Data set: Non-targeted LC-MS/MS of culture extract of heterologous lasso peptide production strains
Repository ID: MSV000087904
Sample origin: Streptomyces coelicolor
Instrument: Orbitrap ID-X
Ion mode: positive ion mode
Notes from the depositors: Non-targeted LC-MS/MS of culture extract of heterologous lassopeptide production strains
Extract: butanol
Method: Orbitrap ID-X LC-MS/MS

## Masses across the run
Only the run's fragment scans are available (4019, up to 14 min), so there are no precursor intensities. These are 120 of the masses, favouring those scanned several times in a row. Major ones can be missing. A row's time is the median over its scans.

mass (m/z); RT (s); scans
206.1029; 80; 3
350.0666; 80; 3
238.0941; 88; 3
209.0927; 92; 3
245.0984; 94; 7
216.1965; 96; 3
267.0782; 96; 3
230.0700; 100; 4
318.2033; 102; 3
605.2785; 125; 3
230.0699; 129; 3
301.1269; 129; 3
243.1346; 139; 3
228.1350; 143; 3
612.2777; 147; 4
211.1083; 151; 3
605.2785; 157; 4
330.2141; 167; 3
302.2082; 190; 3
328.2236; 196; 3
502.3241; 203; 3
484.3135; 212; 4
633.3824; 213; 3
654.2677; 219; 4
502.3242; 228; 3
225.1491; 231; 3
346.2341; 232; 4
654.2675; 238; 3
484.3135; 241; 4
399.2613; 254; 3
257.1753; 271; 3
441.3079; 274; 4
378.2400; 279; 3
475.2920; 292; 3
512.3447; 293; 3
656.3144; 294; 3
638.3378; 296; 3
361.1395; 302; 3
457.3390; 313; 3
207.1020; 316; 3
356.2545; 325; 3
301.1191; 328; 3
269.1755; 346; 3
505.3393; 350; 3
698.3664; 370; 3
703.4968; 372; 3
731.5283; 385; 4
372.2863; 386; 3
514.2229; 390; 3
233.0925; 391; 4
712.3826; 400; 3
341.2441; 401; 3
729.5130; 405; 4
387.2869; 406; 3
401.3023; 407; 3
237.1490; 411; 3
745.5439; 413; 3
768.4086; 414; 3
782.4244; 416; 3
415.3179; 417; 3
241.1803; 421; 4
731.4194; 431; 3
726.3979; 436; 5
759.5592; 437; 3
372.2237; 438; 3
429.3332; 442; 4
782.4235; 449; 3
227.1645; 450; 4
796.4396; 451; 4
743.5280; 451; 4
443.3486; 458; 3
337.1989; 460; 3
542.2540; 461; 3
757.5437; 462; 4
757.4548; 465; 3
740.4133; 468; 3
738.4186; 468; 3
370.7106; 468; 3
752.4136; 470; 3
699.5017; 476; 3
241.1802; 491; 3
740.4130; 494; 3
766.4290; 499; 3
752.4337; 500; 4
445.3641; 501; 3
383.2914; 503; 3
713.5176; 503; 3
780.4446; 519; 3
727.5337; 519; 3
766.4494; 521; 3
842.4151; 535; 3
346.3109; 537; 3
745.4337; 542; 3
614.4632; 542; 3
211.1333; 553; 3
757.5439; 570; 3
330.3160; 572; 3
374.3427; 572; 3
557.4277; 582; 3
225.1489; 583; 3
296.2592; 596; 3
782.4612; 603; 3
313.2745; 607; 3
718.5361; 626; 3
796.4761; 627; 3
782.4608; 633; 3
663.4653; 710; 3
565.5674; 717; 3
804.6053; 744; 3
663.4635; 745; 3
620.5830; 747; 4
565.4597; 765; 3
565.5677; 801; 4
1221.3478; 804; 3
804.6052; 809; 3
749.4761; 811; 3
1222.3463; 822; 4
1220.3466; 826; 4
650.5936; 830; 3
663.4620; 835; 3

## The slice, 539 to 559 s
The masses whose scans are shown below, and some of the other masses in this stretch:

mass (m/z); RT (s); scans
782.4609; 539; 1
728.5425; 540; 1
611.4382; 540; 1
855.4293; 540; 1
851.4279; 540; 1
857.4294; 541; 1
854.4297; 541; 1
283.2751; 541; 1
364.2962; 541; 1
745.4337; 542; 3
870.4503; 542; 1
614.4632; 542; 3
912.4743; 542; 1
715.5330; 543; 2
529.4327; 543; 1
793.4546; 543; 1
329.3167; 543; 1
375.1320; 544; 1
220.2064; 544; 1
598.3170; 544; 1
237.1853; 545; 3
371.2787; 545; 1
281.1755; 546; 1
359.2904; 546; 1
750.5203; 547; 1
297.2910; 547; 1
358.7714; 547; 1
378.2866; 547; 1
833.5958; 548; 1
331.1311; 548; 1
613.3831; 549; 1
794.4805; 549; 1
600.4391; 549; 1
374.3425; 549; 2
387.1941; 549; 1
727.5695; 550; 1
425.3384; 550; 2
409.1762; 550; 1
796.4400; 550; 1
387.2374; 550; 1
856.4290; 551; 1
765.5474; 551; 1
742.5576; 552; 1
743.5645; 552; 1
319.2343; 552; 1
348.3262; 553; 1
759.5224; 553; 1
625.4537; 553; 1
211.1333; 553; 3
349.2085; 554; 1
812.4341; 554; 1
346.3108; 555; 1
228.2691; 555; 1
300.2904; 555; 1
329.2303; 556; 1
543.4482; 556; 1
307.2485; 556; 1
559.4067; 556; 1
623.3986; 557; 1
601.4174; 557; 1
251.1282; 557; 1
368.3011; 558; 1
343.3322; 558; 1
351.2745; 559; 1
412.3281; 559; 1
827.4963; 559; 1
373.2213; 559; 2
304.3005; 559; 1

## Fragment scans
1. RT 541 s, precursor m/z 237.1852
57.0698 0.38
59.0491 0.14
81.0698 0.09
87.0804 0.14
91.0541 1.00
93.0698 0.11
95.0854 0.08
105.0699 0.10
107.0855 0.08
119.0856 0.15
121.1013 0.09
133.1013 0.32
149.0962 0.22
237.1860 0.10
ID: Ion formula C15H25O2+; adduct and structure open.
Fragment ions: m/z 57.0698 C4H9+; m/z 59.0491 C3H7O+; m/z 81.0698 C6H9+; m/z 87.0804 C5H11O+; m/z 91.0541 C7H7+; m/z 93.0698 C7H9+; m/z 95.0854 C7H11+; m/z 105.0699 C8H9+; m/z 107.0855 C8H11+; m/z 119.0856 C9H11+; m/z 121.1013 C9H13+; m/z 133.1013 C10H13+; m/z 149.0962 C10H13O+; m/z 237.1860 C15H25O2+ (precursor)

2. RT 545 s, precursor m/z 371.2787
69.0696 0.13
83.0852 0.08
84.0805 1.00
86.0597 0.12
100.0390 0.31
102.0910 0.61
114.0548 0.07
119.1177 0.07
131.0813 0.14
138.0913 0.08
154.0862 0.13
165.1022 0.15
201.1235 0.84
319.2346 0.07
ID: Low-mass fragments fit 165.1022 C9H13N2O+, 154.0862 C8H12NO2+, 138.0913 C8H12NO+, 131.0813 C5H11N2O2+, 119.1177 C5H15N2O+, 114.0548 C5H8NO2+, 100.0390 C4H6NO2+, 86.0597 C4H8NO+, 84.0805 C5H10N+, 83.0852 C6H11+, 69.0696 C5H9+.

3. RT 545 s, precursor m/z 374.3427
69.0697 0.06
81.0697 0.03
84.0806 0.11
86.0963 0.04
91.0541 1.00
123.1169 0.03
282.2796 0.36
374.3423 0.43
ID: Ion C25H44NO+, likely [M]+ of C25H44NO; structure open. Class: Benzene and substituted derivatives.
Fragment ions: m/z 69.0697 C5H9+; m/z 84.0806 C5H10N+; m/z 91.0541 C7H7+; m/z 282.2796 C18H36NO+; m/z 374.3423 C25H44NO+ (precursor)
Candidates for C25H44NO [M]+, with the chance of each: 26% benzyl-hexadecanoyl-dimethylazanium, CCCCCCCCCCCCCCCC(=O)[N+](C)(C)Cc1ccccc1; 6% CCCCCCCCCCC(=O)CCCCC[N+](C)(C)Cc1ccccc1 (in silico); 68% something else

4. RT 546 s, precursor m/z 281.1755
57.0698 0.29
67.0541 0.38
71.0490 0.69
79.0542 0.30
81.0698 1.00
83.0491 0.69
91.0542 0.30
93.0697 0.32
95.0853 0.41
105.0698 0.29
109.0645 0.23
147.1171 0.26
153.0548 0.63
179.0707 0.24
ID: Ion formula C16H25O4+; adduct and structure open.
Fragment ions: m/z 57.0698 C4H9+; m/z 67.0541 C5H7+; m/z 71.0490 C4H7O+; m/z 79.0542 C6H7+; m/z 81.0698 C6H9+; m/z 83.0491 C5H7O+; m/z 91.0542 C7H7+; m/z 93.0697 C7H9+; m/z 95.0853 C7H11+; m/z 105.0698 C8H9+; m/z 109.0645 C7H9O+; m/z 147.1171 C11H15+; m/z 153.0548 C8H9O3+; m/z 179.0707 C10H11O3+

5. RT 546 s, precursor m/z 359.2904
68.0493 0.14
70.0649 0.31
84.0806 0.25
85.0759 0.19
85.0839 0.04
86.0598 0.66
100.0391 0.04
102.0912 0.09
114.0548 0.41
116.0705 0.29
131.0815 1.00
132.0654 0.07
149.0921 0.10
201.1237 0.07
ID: Ion C19H39N2O4+, likely [M+H]+ of C19H38N2O4; structure open.
Fragment ions: m/z 68.0493 C4H6N+; m/z 70.0649 C4H8N+; m/z 84.0806 C5H10N+; m/z 85.0759 C4H9N2+; m/z 86.0598 C4H8NO+; m/z 100.0391 C4H6NO2+; m/z 102.0912 C5H12NO+; m/z 114.0548 C5H8NO2+; m/z 116.0705 C5H10NO2+; m/z 131.0815 C5H11N2O2+; m/z 132.0654 C5H10NO3+; m/z 149.0921 C5H13N2O3+; m/z 201.1237 C9H17N2O3+

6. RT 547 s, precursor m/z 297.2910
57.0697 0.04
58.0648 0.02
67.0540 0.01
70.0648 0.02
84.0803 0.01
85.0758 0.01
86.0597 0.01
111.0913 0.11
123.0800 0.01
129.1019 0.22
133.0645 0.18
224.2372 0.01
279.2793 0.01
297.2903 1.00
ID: Ion formula C18H37N2O+; adduct and structure open.
Fragment ions: m/z 57.0697 C4H9+; m/z 58.0648 C3H8N+; m/z 67.0540 C5H7+; m/z 70.0648 C4H8N+; m/z 84.0803 C5H10N+; m/z 85.0758 C4H9N2+; m/z 86.0597 C4H8NO+; m/z 111.0913 C6H11N2+; m/z 123.0800 C8H11O+; m/z 129.1019 C6H13N2O+; m/z 224.2372 C15H30N+; m/z 279.2793 C18H35N2+; m/z 297.2903 C18H37N2O+ (precursor)

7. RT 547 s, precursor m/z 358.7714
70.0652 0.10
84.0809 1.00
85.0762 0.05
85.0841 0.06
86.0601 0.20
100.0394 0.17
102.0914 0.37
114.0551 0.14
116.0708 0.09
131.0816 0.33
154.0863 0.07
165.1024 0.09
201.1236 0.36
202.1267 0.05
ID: Low-mass fragments fit 154.0863 C8H12NO2+, 131.0816 C5H11N2O2+, 116.0708 C5H10NO2+, 114.0551 C5H8NO2+, 102.0914 C5H12NO+, 100.0394 C4H6NO2+, 86.0601 C4H8NO+, 85.0762 C4H9N2+, 84.0809 C5H10N+, 70.0652 C4H8N+.

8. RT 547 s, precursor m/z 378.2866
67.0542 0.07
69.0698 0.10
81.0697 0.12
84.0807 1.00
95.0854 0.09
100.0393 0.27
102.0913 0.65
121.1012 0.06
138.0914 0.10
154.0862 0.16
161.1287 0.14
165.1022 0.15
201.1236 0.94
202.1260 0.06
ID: Low-mass fragments fit 165.1022 C9H13N2O+, 161.1287 C7H17N2O2+, 154.0862 C8H12NO2+, 138.0914 C8H12NO+, 121.1012 C9H13+, 102.0913 C5H12NO+, 100.0393 C4H6NO2+, 95.0854 C7H11+, 84.0807 C5H10N+, 81.0697 C6H9+, 69.0698 C5H9+, 67.0542 C5H7+.

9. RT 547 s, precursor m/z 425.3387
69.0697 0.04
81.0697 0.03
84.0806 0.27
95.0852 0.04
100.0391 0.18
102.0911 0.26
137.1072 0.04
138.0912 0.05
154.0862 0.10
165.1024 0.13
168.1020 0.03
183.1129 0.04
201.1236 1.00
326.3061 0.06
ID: Tentative composition C24H45N2O4+.
Fragment ions: m/z 84.0806 C5H10N+; m/z 95.0852 C7H11+; m/z 100.0391 C4H6NO2+; m/z 102.0911 C5H12NO+; m/z 137.1072 C8H13N2+; m/z 138.0912 C8H12NO+; m/z 154.0862 C8H12NO2+; m/z 165.1024 C9H13N2O+; m/z 201.1236 C9H17N2O3+; m/z 326.3061 C20H40NO2+

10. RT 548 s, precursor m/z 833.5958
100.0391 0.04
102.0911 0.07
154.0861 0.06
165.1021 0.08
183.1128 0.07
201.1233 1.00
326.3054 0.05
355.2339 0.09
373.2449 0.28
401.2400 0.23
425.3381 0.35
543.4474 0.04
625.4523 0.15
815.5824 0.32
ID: Neutral losses: H2O to 815.5824. Low-mass fragments fit 165.1021 C9H13N2O+, 154.0861 C8H12NO2+, 102.0911 C5H12NO+.

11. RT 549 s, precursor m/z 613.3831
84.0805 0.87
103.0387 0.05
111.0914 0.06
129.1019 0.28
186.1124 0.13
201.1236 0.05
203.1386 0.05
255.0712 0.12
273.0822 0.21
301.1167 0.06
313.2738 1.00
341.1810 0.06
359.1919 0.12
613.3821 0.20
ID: Low-mass fragments fit 111.0914 C6H11N2+, 103.0387 C4H7O3+, 84.0805 C5H10N+. Formula candidates: C30H53N4O9+ 0.12.

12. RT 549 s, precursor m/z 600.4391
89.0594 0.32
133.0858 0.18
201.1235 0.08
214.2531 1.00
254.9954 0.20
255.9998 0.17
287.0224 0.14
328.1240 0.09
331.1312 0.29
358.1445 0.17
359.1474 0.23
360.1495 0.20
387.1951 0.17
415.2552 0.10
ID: Low-mass fragments fit 133.0858 C6H13O3+, 89.0594 C4H9O2+.

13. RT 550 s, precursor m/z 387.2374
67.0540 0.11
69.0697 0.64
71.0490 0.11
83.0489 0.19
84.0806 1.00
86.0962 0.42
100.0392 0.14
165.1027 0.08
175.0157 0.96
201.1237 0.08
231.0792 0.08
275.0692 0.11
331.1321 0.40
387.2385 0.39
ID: Low-mass fragments fit 165.1027 C9H13N2O+, 100.0392 C4H6NO2+, 86.0962 C5H12N+, 84.0806 C5H10N+, 83.0489 C5H7O+, 71.0490 C4H7O+, 69.0697 C5H9+, 67.0540 C5H7+.

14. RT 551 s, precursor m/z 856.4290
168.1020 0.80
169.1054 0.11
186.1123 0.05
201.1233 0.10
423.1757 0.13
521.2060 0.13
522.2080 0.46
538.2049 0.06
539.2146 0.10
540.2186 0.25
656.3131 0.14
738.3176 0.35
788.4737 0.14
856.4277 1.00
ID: Unknown.

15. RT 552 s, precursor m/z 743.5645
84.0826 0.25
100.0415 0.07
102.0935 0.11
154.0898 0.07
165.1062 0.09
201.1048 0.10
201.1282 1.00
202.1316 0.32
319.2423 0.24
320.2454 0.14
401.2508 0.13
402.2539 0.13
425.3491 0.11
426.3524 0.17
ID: Tentative composition C38H75N6O8+.
Fragment ions: m/z 201.1282 C14H17O+; m/z 319.2423 C24H31+; m/z 320.2454 C17H30N5O+; m/z 401.2508 C17H33N6O5+; m/z 402.2539 C26H32N3O+; m/z 425.3491 C23H45N4O3+

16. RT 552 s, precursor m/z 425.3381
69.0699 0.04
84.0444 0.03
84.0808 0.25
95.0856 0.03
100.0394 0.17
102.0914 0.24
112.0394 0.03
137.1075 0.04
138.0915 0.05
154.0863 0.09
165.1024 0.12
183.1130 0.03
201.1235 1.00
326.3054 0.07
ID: Tentative composition C24H45N2O4+.
Fragment ions: m/z 84.0808 C5H10N+; m/z 100.0394 C4H6NO2+; m/z 102.0914 C5H12NO+; m/z 138.0915 C8H12NO+; m/z 154.0863 C8H12NO2+; m/z 165.1024 C9H13N2O+; m/z 201.1235 C9H17N2O3+; m/z 326.3054 C20H40NO2+

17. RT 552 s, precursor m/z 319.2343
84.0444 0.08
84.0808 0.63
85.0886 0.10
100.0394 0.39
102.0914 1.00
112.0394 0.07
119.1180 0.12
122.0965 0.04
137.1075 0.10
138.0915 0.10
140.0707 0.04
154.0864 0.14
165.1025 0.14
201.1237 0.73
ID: Ion C14H31N4O4+, likely [M+H]+ of C14H30N4O4; structure open.
Fragment ions: m/z 84.0444 C4H6NO+; m/z 84.0808 C5H10N+; m/z 100.0394 C4H6NO2+; m/z 102.0914 C5H12NO+; m/z 112.0394 C5H6NO2+; m/z 119.1180 C5H15N2O+; m/z 122.0965 C8H12N+; m/z 137.1075 C8H13N2+; m/z 138.0915 C8H12NO+; m/z 140.0707 C7H10NO2+; m/z 154.0864 C8H12NO2+; m/z 165.1025 C9H13N2O+; m/z 201.1237 C9H17N2O3+
Candidates for C14H30N4O4 [M+H]+, with the chance of each: 17% NCCCCCN(O)C(=O)CCC(=O)NCCCCCNO (in silico); 4% NCCCCCN(O)C(=O)CCC(=O)N(O)CCCCCN (in silico); 79% something else

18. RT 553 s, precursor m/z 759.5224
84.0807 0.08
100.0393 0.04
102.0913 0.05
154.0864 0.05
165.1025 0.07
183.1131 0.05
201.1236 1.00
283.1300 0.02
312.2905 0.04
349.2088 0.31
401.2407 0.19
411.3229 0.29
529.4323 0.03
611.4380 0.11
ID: Low-mass fragments fit 165.1025 C9H13N2O+, 154.0864 C8H12NO2+, 84.0807 C5H10N+.

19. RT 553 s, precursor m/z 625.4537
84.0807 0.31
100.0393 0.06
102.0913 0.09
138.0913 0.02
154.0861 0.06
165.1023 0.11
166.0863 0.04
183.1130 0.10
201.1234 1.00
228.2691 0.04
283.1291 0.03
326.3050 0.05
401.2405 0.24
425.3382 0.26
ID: Low-mass fragments fit 165.1023 C9H13N2O+, 154.0861 C8H12NO2+, 102.0913 C5H12NO+, 100.0393 C4H6NO2+, 84.0807 C5H10N+. Formula candidates: C33H61N4O7+ 0.17.

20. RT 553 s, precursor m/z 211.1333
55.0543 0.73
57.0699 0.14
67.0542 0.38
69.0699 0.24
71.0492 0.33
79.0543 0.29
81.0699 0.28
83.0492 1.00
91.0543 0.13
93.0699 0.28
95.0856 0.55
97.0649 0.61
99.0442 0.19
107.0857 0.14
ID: Ion formula C12H19O3+; adduct and structure open.
Fragment ions: m/z 55.0543 C4H7+; m/z 57.0699 C4H9+; m/z 67.0542 C5H7+; m/z 69.0699 C5H9+; m/z 71.0492 C4H7O+; m/z 79.0543 C6H7+; m/z 81.0699 C6H9+; m/z 83.0492 C5H7O+; m/z 91.0543 C7H7+; m/z 93.0699 C7H9+; m/z 95.0856 C7H11+; m/z 97.0649 C6H9O+; m/z 99.0442 C5H7O2+; m/z 107.0857 C8H11+

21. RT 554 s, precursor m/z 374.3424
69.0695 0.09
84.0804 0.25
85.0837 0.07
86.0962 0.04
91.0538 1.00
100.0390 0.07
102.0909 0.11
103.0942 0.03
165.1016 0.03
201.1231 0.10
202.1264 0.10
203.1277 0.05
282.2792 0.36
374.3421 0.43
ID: Ion C25H44NO+, likely [M]+ of C25H44NO; structure open. Class: Benzene and substituted derivatives.
Fragment ions: m/z 69.0695 C5H9+; m/z 84.0804 C5H10N+; m/z 86.0962 C5H12N+; m/z 91.0538 C7H7+; m/z 102.0909 C5H12NO+; m/z 282.2792 C18H36NO+; m/z 374.3421 C25H44NO+ (precursor)
Candidates for C25H44NO [M]+, with the chance of each: 26% benzyl-hexadecanoyl-dimethylazanium, CCCCCCCCCCCCCCCC(=O)[N+](C)(C)Cc1ccccc1; 6% CCCCCCCCCCC(=O)CCCCC[N+](C)(C)Cc1ccccc1 (in silico); 68% something else

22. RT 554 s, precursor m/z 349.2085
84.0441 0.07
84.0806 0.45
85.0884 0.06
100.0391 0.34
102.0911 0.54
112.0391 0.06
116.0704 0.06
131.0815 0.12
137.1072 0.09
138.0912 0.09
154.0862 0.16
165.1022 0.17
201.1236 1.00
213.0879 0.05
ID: Formula candidates: C14H29N4O6+ 0.84. The first would be C14H28N4O6 as [M+H]+. Assuming C14H29N4O6+: assigned ions: 201.1236 C9H17N2O3+, 165.1022 C9H13N2O+, 154.0862 C8H12NO2+, 138.0912 C8H12NO+, 137.1072 C8H13N2+, 131.0815 C5H11N2O2+, 116.0704 C5H10NO2+, 112.0391 C5H6NO2+, 102.0911 C5H12NO+, 100.0391 C4H6NO2+, 84.0806 C5H10N+, 84.0441 C4H6NO+.

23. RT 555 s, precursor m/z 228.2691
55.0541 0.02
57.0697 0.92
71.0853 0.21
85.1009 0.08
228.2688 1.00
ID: Ion formula C15H34N+; adduct and structure open. Class: Organonitrogen compounds.
Fragment ions: m/z 57.0697 C4H9+; m/z 71.0853 C5H11+; m/z 85.1009 C6H13+; m/z 228.2688 C15H34N+ (precursor)

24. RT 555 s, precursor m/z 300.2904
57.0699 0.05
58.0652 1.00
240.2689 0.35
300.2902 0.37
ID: Ion formula C18H38NO2+; adduct and structure open.
Fragment ions: m/z 57.0699 C4H9+; m/z 58.0652 C3H8N+; m/z 240.2689 C16H34N+; m/z 300.2902 C18H38NO2+ (precursor)
Candidates, with the chance of each: 5% acetyloxy-dimethyl-tetradecylazanium, CCCCCCCCCCCCCC[N+](C)(C)OC(C)=O as [M]+; 5% 2-[dimethyl(tetradecyl)azaniumyl]acetate, CCCCCCCCCCCCCC[N+](C)(C)CC(=O)[O-] as [M+H]+; 90% something else

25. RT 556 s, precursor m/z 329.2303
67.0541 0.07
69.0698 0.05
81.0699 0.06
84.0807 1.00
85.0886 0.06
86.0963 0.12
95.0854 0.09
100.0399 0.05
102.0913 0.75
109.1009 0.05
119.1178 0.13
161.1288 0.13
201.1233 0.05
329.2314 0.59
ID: Low-mass fragments fit 119.1178 C5H15N2O+, 109.1009 C8H13+, 102.0913 C5H12NO+, 95.0854 C7H11+, 86.0963 C5H12N+, 84.0807 C5H10N+, 81.0699 C6H9+, 69.0698 C5H9+, 67.0541 C5H7+. Formula candidates: C14H29N6O3+ 0.43.

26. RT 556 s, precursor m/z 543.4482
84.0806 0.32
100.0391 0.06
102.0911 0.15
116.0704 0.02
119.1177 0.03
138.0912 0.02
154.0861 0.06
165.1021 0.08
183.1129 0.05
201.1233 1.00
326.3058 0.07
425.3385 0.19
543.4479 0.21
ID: Ion C29H59N4O5+, likely [M+H]+ of C29H58N4O5; structure open. Class: Fatty Acyls.
Fragment ions: m/z 84.0806 C5H10N+; m/z 100.0391 C4H6NO2+; m/z 102.0911 C5H12NO+; m/z 154.0861 C8H12NO2+; m/z 165.1021 C9H13N2O+; m/z 183.1129 C9H15N2O2+; m/z 201.1233 C9H17N2O3+; m/z 326.3058 C20H40NO2+; m/z 425.3385 C24H45N2O4+; m/z 543.4479 C29H59N4O5+ (precursor)
Candidates for C29H58N4O5 [M+H]+, with the chance of each: 16% CC(C)CCCCCCCCCCCC(=O)N(O)CCCCCNC(=O)CCC(=O)N(O)CCCCCN (in silico); 3% CCCCCCCCCCCCCCC(=O)N(O)CCCCCNC(=O)CCC(=O)N(O)CCCCCN (in silico); 81% something else

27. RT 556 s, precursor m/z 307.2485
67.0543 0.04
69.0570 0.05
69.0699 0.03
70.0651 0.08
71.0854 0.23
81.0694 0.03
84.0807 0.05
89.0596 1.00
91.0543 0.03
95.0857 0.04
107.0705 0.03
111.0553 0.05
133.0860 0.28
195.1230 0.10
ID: Likely CCCCCCCCOCCOCCOCCOCCO (C16H34O5, [M+H]+). Class: Organooxygen compounds.
Fragment ions: m/z 71.0854 C5H11+ (*CCCCC); m/z 89.0596 C4H9O2+ (*CCOCCO); m/z 133.0860 C6H13O3+ (*CCOCCOCCO); m/z 195.1230 C8H19O5+ (*OCCOCCOCCOCCO)
Candidates for C16H34O5 [M+H]+, with the chance of each: 80% CCCCCCCCOCCOCCOCCOCCO; 20% something else

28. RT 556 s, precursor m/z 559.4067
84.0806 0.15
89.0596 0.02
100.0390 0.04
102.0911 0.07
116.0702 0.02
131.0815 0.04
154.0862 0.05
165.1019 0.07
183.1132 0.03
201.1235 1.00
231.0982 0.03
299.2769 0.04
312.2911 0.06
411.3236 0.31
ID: Low-mass fragments fit 84.0806 C5H10N+. Formula candidates: C28H55N4O7+ 0.09.

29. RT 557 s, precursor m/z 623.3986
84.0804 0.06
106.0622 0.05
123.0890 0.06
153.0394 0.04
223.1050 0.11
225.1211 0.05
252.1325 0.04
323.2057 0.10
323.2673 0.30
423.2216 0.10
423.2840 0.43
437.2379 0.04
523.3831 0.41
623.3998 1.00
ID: Ion C30H56N4NaO8+, likely [M+Na]+ of C30H56N4O8; structure open. Class: Fatty Acyls. Another ion of the same compound would help confirm this.
Fragment ions: m/z 84.0804 C5H10N+; m/z 106.0622 C5H9NNa+; m/z 123.0890 C5H12N2Na+; m/z 153.0394 C4H9O6+; m/z 223.1050 C9H16N2NaO3+; m/z 225.1211 C9H18N2NaO3+; m/z 252.1325 C10H19N3NaO3+; m/z 323.2673 C17H36N2NaO2+; m/z 423.2216 C18H32N4NaO6+; m/z 437.2379 C19H34N4NaO6+; m/z 523.3831 C26H52N4NaO5+; m/z 623.3998 C30H56N4NaO8+ (precursor)

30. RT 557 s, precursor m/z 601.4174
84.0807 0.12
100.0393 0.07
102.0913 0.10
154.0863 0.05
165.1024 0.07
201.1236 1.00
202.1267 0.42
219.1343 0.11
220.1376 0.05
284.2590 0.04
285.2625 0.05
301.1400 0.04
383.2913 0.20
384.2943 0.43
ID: Appears at about the same time as scan 29, and the two masses fit one molecule, C30H56N4O8, as [M+Na]+ there and [M+H]+ here. That would make the ion C30H57N4O8+.
Fragment ions: m/z 84.0807 C5H10N+; m/z 100.0393 C4H6NO2+; m/z 102.0913 C5H12NO+; m/z 154.0863 C8H12NO2+; m/z 165.1024 C9H13N2O+; m/z 201.1236 C9H17N2O3+; m/z 219.1343 C9H19N2O4+; m/z 383.2913 C21H39N2O4+
Candidates for C30H56N4O8 [M+H]+, with the chance of each: 9% tenacibactin H, CC(C)CCCCCCCCC(=O)N(O)CCCCCNC(=O)CCC(=O)N(O)CCCCCNC(=O)CCC(=O)O; 3% CCCCCCCCCCCC(=O)N(O)CCCCCNC(=O)CCC(=O)N(O)CCCCCNC(=O)CCC(=O)O (in silico); 88% something else

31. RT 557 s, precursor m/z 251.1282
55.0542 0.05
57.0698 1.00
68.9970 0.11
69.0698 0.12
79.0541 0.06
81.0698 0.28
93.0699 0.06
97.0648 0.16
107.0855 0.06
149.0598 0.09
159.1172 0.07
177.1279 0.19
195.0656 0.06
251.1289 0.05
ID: Ion C14H19O4+, likely [M+H]+ of C14H18O4; structure open.
Fragment ions: m/z 55.0542 C4H7+; m/z 57.0698 C4H9+; m/z 68.9970 C3HO2+; m/z 69.0698 C5H9+; m/z 79.0541 C6H7+; m/z 81.0698 C6H9+; m/z 93.0699 C7H9+; m/z 97.0648 C6H9O+; m/z 107.0855 C8H11+; m/z 149.0598 C9H9O2+; m/z 159.1172 C12H15+; m/z 177.1279 C12H17O+; m/z 195.0656 C10H11O4+; m/z 251.1289 C14H19O4+ (precursor)
Candidates for C14H18O4 [M+H]+, with the chance of each: 10% 3,6-ditert-butylfuro[3,2-b]furan-2,5-dione, CC(C)(C)C1=C2OC(=O)C(C(C)(C)C)=C2OC1=O; 7% 1,4-ditert-butylfuro[3,4-c]furan-3,6-dione, CC(C)(C)C1=C2C(=O)OC(C(C)(C)C)=C2C(=O)O1; 6% C=CC1(C)COC(=O)C12OC(C(C)CC)=CC2=O; 77% something else

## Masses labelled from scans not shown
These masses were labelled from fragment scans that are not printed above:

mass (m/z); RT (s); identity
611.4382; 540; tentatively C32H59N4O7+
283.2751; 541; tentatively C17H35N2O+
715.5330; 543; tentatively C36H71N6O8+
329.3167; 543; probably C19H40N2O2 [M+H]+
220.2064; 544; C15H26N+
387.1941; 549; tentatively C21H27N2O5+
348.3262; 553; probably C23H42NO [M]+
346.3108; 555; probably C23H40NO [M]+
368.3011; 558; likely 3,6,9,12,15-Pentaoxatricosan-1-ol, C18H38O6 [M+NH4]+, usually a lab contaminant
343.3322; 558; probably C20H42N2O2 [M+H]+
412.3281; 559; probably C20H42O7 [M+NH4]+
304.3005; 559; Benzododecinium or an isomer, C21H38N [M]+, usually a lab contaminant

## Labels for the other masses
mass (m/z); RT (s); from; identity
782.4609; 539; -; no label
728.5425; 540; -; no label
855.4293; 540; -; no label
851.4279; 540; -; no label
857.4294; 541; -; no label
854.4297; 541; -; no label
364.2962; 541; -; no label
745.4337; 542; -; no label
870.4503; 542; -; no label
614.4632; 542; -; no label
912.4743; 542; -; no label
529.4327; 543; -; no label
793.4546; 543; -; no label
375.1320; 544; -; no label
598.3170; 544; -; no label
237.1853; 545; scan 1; C15H25O2+
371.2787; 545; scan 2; no label
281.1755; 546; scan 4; C16H25O4+
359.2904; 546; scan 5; probably C19H38N2O4 [M+H]+
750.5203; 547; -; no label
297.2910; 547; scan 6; C18H37N2O+
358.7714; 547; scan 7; no label
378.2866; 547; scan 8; no label
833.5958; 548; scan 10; no label
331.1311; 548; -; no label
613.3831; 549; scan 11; no label
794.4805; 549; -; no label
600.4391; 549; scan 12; no label
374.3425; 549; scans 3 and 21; probably C25H44NO [M]+
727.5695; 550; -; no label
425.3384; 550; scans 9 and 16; tentatively C24H45N2O4+
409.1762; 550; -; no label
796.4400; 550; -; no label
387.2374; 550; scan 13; no label
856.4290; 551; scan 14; no label
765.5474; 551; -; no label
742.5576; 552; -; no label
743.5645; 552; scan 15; tentatively C38H75N6O8+
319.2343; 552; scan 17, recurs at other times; probably C14H30N4O4 [M+H]+ (perhaps background, or a peak's tail)
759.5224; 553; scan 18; no label
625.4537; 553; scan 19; no label
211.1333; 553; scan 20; C12H19O3+
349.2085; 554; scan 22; no label
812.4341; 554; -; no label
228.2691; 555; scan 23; C15H34N+
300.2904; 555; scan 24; C18H38NO2+
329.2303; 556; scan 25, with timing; probably [M+Na]+ of the molecule that gives 307.2485 (likely CCCCCCCCOCCOCCOCCOCCO), usually a lab contaminant
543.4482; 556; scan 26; probably C29H58N4O5 [M+H]+
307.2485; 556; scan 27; likely CCCCCCCCOCCOCCOCCOCCO, C16H34O5 [M+H]+, usually a lab contaminant
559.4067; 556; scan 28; no label
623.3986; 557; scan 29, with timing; probably [M+Na]+ of the molecule that gives 601.4174 (C30H56N4O8)
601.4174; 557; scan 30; probably C30H56N4O8 [M+H]+
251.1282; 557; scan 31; probably C14H18O4 [M+H]+
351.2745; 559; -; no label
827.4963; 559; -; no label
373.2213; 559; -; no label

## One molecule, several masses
- At 556 s, 2 masses probably come from one molecule, likely CCCCCCCCOCCOCCOCCOCCO (C16H34O5), usually a lab contaminant: 307.2485 [M+H]+ and 329.2303 [M+Na]+.
- At 557 s, 2 masses probably come from one molecule, C30H56N4O8: 601.4174 [M+H]+ and 623.3986 [M+Na]+.